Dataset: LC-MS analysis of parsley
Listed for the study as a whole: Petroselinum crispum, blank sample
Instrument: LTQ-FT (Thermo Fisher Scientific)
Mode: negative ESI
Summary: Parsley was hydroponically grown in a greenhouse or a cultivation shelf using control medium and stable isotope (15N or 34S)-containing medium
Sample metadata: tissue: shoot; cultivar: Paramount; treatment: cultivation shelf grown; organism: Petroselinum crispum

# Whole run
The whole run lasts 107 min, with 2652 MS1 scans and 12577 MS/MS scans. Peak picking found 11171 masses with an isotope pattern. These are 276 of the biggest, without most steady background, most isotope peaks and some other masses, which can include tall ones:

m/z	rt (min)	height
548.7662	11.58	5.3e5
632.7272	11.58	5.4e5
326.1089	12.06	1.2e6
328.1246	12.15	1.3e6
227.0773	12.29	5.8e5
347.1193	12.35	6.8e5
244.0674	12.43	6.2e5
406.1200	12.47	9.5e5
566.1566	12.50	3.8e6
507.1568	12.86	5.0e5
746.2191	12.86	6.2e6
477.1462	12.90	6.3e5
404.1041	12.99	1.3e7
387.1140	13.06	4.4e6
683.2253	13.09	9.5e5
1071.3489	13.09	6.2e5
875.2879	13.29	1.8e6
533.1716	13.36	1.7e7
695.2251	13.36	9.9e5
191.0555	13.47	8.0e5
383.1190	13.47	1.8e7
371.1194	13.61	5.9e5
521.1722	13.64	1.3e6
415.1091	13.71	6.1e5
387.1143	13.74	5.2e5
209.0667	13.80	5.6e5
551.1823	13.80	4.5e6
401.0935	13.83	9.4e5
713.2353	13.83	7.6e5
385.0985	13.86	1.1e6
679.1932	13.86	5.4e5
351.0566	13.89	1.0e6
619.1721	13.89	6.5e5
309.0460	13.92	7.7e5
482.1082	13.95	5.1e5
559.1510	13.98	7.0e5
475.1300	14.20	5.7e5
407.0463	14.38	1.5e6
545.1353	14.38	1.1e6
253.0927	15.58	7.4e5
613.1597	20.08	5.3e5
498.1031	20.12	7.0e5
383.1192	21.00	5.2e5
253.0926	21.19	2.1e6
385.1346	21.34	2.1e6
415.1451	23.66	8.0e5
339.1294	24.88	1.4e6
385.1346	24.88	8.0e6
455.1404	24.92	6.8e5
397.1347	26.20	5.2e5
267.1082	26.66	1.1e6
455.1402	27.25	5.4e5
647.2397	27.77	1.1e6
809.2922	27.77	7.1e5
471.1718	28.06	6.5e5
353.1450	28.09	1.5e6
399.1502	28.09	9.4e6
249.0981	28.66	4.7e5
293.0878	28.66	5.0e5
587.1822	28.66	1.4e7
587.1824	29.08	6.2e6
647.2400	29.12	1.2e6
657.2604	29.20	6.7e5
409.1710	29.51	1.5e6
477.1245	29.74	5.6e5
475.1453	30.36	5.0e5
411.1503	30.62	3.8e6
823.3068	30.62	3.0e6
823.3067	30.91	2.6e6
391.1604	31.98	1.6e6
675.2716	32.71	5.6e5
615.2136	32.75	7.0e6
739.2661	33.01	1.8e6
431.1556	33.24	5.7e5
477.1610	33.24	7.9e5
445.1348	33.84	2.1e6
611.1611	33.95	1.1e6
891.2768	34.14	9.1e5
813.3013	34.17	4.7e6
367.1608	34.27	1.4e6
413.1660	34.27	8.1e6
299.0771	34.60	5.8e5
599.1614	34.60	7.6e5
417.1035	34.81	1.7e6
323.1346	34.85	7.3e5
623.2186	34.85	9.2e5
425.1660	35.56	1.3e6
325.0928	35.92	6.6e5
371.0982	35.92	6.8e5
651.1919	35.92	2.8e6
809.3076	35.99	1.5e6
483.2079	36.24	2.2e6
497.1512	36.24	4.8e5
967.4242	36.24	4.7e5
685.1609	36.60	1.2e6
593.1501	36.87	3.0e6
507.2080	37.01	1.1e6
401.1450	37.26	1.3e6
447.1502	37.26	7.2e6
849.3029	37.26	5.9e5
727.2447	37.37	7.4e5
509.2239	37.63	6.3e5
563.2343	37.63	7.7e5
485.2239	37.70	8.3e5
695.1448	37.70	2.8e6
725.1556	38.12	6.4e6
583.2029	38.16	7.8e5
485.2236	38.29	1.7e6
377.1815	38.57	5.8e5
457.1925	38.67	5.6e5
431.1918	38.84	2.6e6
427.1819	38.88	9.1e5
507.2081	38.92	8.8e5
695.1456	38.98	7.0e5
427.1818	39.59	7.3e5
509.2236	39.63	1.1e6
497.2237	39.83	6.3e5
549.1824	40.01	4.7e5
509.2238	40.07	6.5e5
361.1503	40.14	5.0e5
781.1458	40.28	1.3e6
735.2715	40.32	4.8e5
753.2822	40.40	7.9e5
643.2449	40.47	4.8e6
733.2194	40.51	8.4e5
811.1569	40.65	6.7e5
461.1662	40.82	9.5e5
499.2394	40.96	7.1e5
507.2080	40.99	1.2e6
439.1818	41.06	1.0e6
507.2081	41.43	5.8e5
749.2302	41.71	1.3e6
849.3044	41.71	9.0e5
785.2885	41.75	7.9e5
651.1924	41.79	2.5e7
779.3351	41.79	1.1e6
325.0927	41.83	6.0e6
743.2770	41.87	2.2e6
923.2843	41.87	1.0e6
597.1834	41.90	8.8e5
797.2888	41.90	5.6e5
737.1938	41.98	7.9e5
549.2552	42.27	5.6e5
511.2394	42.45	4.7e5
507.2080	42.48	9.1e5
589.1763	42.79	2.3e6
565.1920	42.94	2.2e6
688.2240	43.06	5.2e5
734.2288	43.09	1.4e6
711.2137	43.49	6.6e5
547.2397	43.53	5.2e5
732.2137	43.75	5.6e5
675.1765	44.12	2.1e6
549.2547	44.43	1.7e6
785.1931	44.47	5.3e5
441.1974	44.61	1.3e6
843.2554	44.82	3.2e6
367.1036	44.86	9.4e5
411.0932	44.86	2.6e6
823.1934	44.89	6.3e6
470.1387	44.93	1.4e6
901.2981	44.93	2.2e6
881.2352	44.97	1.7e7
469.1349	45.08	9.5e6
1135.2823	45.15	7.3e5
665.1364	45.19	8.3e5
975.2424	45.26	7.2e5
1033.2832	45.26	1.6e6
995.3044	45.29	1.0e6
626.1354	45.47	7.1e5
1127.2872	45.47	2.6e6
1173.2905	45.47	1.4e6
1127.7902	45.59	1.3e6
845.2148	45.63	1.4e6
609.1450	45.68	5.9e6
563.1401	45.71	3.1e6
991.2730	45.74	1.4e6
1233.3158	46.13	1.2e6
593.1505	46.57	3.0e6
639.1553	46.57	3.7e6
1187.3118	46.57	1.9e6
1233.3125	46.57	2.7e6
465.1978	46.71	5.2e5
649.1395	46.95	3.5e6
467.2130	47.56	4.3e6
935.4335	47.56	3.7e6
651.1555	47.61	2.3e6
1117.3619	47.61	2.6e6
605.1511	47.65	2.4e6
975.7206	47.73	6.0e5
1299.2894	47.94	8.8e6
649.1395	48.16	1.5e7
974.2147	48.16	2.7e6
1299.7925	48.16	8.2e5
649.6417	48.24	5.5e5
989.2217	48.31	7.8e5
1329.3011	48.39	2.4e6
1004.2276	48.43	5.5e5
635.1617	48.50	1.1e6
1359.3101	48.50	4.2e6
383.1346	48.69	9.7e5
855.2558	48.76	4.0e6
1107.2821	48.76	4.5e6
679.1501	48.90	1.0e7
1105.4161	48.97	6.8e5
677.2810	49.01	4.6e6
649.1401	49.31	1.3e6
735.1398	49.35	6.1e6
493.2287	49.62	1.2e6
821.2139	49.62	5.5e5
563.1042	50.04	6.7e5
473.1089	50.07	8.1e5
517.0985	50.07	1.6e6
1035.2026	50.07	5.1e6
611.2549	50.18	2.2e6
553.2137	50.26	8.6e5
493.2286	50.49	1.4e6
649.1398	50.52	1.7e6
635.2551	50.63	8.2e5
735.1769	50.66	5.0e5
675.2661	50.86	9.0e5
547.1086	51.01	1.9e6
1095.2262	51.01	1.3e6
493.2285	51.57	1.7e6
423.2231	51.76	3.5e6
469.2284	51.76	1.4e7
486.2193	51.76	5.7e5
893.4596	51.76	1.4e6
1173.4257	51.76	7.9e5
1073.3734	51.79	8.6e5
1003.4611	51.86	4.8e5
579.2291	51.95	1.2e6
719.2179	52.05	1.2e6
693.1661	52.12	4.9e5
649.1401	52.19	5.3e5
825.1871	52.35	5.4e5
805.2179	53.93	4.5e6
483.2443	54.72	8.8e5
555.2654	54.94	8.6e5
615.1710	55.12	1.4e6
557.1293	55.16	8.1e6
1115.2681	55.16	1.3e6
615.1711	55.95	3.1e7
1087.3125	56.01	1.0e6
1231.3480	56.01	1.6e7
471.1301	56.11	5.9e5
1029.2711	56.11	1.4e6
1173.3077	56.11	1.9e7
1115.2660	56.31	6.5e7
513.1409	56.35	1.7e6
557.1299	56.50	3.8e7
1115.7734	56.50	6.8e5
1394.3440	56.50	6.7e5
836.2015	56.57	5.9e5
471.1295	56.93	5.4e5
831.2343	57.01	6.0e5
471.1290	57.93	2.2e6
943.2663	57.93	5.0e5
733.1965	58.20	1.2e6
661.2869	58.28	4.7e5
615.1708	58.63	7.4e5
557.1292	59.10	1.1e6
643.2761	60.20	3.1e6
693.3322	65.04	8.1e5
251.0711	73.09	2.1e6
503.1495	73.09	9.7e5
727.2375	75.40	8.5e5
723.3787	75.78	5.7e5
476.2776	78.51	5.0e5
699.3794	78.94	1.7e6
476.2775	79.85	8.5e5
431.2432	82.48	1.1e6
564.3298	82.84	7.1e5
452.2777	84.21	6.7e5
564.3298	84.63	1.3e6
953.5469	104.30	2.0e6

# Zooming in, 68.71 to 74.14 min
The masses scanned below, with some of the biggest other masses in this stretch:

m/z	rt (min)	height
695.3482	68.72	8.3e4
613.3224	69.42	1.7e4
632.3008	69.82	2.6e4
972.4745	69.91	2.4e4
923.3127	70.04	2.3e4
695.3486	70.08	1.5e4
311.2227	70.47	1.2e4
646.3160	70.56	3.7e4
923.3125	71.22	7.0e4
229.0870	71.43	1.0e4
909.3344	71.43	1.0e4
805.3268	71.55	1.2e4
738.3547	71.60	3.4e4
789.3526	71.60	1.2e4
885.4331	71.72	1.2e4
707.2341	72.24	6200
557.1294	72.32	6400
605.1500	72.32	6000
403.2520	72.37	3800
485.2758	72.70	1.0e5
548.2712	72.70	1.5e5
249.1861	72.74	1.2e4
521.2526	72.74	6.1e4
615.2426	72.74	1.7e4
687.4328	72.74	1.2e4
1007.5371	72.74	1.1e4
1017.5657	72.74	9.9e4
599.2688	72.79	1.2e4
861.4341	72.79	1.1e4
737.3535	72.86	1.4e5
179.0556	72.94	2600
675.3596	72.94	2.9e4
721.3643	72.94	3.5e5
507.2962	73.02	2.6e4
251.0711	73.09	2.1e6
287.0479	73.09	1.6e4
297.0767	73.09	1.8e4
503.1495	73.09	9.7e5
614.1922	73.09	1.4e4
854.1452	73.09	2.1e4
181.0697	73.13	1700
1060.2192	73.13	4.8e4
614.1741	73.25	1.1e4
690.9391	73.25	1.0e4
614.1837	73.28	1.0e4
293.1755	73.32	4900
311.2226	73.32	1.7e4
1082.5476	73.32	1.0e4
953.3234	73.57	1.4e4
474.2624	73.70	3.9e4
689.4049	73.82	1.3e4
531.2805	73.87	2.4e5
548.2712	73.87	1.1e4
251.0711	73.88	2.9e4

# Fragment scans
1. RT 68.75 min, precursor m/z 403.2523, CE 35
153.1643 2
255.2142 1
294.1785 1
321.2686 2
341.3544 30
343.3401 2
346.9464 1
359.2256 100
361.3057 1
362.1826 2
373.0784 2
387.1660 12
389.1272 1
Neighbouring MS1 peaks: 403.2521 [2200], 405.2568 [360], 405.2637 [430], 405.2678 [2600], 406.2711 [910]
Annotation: Tentative formulas, best first: C21H39O5S- 0.16. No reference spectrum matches.

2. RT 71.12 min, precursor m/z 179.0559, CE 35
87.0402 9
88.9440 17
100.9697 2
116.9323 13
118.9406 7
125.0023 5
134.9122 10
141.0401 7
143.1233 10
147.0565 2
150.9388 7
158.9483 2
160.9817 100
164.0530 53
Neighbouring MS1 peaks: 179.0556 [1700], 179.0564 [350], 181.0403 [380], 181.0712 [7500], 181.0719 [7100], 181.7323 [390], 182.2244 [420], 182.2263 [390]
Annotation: Tentative composition C6H11O6-. Much of the strong signal is not assigned to this ion.

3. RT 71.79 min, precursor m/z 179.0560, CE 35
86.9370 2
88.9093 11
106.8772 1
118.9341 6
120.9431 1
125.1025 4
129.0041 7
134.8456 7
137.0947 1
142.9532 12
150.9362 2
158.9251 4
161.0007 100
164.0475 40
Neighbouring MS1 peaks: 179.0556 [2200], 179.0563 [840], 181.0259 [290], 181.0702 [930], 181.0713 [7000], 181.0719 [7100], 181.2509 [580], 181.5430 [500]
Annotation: Tentative composition C6H11O6-. Much of the strong signal is not assigned to this ion.

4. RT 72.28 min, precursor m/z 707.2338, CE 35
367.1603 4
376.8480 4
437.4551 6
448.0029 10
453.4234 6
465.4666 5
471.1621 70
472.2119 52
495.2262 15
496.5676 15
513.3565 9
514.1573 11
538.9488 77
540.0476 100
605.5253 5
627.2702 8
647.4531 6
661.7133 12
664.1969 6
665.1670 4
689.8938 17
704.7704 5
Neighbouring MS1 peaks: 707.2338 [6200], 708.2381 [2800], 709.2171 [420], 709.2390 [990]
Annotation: Tentative composition C37H39O14-. Much of the strong signal is not assigned to this ion.

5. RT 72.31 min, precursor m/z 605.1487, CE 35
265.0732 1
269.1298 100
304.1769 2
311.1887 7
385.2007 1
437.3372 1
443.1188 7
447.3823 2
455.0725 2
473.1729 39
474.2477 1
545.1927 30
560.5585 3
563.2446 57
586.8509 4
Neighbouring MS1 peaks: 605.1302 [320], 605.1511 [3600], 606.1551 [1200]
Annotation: Tentative composition C28H29O15-. This scan alone may not settle the call. Much of the strong signal is not assigned to this ion.

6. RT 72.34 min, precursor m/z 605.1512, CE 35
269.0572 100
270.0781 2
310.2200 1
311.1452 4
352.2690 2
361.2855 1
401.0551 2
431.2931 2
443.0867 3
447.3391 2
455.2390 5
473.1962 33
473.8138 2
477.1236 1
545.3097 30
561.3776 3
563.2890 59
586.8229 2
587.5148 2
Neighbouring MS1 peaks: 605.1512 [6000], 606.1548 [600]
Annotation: Tentative composition C28H29O15-. This scan alone may not settle the call. Much of the strong signal is not assigned to this ion.

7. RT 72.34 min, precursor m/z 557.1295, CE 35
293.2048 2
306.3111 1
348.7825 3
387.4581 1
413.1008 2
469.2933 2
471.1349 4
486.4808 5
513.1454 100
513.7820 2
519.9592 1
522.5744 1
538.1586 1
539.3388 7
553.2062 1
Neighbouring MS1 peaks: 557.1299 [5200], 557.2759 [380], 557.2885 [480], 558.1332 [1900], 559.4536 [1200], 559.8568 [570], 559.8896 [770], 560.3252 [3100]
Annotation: Tentative formulas, best first: C20H30O16P- 0.17. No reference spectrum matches.

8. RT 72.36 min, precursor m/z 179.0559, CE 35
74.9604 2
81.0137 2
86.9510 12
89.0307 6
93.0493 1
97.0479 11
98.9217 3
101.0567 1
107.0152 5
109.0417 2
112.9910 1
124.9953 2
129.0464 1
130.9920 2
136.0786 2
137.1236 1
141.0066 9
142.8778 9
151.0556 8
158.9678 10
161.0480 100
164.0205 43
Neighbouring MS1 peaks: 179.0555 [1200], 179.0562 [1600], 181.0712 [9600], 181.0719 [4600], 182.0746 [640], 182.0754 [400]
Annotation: Ion C6H11O6-, likely [M-H]- of C6H12O6; structure open.

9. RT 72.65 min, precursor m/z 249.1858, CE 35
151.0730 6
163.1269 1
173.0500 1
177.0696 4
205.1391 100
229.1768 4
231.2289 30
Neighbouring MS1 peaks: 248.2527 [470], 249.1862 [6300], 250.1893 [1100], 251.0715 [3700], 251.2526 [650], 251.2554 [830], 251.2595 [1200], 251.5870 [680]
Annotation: Tentative composition C16H25O2-. Much of the strong signal is not assigned to this ion.

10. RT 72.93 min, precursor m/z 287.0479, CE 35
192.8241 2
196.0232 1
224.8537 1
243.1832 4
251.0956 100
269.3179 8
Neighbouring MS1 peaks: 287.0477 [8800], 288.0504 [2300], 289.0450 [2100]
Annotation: Tentative composition C16H12ClO3-. Another ion of the same compound would help confirm this. Much of the strong signal is not assigned to this ion.

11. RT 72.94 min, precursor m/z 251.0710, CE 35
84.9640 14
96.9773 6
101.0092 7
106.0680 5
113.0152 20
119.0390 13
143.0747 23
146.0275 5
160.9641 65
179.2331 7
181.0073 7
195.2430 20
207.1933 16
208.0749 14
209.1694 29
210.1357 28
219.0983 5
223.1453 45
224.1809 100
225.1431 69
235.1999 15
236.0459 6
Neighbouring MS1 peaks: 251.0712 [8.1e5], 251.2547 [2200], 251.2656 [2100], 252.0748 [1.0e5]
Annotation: Appears at about the same time as scan 10, and together they fit one molecule, C16H12O3, as [M+Cl]- there and [M-H]- here. So this ion is probably C16H11O3-.

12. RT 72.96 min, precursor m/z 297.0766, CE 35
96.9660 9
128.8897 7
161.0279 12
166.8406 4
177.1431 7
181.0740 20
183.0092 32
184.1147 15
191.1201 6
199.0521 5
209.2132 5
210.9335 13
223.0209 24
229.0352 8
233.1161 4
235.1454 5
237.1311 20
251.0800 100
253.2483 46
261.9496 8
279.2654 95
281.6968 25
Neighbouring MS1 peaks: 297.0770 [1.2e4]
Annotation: Comes out with scan 10, and together they fit one molecule, C16H12O3, as [M+Cl]- there and [M+HCOO]- here. So this ion is probably C17H13O5-.

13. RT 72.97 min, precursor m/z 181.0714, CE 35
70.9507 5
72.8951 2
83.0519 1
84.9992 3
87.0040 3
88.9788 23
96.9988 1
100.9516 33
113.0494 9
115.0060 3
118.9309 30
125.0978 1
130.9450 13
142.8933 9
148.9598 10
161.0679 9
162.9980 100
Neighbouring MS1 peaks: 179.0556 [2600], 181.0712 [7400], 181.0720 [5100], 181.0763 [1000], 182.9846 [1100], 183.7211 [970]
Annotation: Tentative composition C6H13O6-. This scan alone may not settle the call. Much of the strong signal is not assigned to this ion.

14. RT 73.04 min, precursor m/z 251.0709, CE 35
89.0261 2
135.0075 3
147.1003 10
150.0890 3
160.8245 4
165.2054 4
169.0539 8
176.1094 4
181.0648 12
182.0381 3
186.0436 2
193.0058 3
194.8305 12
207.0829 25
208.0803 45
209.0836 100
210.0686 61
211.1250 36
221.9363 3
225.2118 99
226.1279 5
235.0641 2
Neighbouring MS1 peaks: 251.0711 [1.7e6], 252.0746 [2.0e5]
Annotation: Appears at about the same time as scan 10, and together they fit one molecule, C16H12O3, as [M+Cl]- there and [M-H]- here. That would make the ion C16H11O3-.

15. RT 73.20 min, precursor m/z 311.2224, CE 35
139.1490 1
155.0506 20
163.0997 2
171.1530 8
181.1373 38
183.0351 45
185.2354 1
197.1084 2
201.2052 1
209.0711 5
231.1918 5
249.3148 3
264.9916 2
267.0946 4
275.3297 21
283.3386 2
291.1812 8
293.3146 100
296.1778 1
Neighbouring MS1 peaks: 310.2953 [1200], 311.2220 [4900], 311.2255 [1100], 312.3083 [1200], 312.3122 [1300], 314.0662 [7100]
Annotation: Tentative composition C18H31O4-. Much of the strong signal is not assigned to this ion.

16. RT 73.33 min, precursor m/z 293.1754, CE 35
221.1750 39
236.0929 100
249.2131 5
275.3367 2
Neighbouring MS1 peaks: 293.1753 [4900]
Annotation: Composition C17H25O4-; not identified further. Much of the strong signal is not assigned to this ion.

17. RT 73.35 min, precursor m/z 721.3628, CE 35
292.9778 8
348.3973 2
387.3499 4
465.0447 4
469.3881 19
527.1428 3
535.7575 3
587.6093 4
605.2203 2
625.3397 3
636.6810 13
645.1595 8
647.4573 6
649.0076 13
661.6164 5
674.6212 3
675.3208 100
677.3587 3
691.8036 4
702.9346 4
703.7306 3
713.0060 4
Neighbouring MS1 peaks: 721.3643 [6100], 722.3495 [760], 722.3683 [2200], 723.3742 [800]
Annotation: Neutral losses: C2H6O to 675.3208. Tentative formulas, best first: C34H57O16- 0.17. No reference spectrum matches.

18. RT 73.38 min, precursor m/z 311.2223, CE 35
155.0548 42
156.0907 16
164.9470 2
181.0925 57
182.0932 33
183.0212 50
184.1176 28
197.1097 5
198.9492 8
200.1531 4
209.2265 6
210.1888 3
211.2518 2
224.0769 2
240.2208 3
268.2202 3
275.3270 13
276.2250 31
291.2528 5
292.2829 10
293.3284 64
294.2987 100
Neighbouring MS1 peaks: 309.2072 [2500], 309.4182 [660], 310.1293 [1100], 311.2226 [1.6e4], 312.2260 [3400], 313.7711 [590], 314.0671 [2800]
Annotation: Tentative composition C18H31O4-. Much of the strong signal is not assigned to this ion.

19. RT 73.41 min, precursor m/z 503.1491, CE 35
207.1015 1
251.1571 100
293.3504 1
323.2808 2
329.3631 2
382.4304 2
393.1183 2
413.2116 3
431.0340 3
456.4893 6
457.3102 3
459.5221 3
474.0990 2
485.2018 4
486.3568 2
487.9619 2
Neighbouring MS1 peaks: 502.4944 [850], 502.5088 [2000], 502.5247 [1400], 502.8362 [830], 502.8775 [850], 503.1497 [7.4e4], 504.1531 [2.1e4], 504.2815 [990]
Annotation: Tentative formulas, best first: C25H28O9P- 0.26. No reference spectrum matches.

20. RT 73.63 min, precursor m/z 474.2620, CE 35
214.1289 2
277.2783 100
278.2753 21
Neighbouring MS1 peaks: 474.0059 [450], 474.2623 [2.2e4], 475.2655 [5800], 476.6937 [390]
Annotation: A weak lead: LPE 18:3, C23H42NO7P, [M-H]-. This scan alone may not settle the call.

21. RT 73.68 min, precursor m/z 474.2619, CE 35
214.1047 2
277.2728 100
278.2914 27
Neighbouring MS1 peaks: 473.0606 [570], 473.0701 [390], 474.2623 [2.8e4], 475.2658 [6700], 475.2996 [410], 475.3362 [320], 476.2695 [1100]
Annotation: Tentative composition C23H41NO7P-. This scan alone may not settle the call.

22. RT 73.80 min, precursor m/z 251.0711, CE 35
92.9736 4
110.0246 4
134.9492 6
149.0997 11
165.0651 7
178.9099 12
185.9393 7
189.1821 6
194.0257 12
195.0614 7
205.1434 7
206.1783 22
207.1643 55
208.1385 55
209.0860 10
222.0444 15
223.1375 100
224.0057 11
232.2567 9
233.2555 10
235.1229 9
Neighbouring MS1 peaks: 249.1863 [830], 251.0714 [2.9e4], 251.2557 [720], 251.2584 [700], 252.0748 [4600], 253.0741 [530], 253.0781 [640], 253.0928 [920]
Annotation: Tentative composition C16H11O3-. This scan alone may not settle the call.

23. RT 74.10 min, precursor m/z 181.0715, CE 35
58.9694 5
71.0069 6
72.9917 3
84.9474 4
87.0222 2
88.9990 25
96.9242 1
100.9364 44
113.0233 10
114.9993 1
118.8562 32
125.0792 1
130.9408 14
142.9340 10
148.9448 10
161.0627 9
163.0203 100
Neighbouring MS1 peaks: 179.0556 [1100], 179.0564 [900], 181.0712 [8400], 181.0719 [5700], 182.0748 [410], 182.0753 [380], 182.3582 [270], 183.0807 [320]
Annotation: Tentative composition C6H13O6-. This scan alone may not settle the call. Much of the strong signal is not assigned to this ion.

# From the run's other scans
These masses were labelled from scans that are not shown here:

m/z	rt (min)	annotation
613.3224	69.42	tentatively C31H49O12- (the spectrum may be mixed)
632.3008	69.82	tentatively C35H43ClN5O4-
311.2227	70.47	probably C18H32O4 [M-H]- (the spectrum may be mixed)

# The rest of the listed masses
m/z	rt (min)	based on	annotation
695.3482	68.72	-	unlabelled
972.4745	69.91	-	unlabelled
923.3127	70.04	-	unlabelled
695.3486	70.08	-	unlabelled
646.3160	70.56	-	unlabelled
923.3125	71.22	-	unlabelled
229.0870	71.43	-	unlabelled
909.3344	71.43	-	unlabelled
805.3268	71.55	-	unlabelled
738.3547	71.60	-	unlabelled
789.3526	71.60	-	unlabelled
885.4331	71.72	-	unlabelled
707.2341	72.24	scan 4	tentatively C37H39O14- (the spectrum may be mixed)
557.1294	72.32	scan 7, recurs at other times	unlabelled (perhaps background, or a peak's tail)
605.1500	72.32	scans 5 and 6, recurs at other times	tentatively C28H29O15- (the spectrum may be mixed) (perhaps background, or a peak's tail)
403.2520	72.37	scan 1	unlabelled
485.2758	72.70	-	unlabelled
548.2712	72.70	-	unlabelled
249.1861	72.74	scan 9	tentatively C16H25O2- (the spectrum may be mixed)
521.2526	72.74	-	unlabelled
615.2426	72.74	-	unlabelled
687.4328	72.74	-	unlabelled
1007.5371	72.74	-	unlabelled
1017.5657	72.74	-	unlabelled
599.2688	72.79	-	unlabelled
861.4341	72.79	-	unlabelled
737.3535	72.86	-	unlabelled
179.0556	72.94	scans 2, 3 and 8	probably C6H12O6 [M-H]-
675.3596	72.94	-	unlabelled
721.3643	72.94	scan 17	unlabelled
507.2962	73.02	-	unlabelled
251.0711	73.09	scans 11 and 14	tentatively C16H11O3- (the spectrum may be mixed), which with 297.0767 and 287.0479 fits [M-H]- of C16H12O3
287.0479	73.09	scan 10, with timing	probably [M+Cl]- of the molecule that gives 251.0711 (tentatively C16H12O3)
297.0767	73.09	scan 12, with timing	probably [M+HCOO]- of the molecule that gives 251.0711 (tentatively C16H12O3)
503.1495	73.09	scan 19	unlabelled
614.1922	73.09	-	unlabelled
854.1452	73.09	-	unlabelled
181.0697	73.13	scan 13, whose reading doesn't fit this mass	unlabelled
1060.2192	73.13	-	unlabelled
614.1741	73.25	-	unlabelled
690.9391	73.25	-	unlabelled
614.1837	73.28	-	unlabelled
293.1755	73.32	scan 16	probably C17H25O4- (the spectrum may be mixed)
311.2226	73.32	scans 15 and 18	tentatively C18H31O4- (the spectrum may be mixed)
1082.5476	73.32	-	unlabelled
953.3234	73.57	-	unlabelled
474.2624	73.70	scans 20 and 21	tentatively LPE 18:3, C23H42NO7P [M-H]-
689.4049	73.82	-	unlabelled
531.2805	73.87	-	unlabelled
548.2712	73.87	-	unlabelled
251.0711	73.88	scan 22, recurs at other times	tentatively C16H11O3- (perhaps background, or a peak's tail)

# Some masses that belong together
- At 73.09 min, 3 masses probably come from one molecule, C16H12O3: 251.0711 [M-H]-, 297.0767 [M+HCOO]- and 287.0479 [M+Cl]-.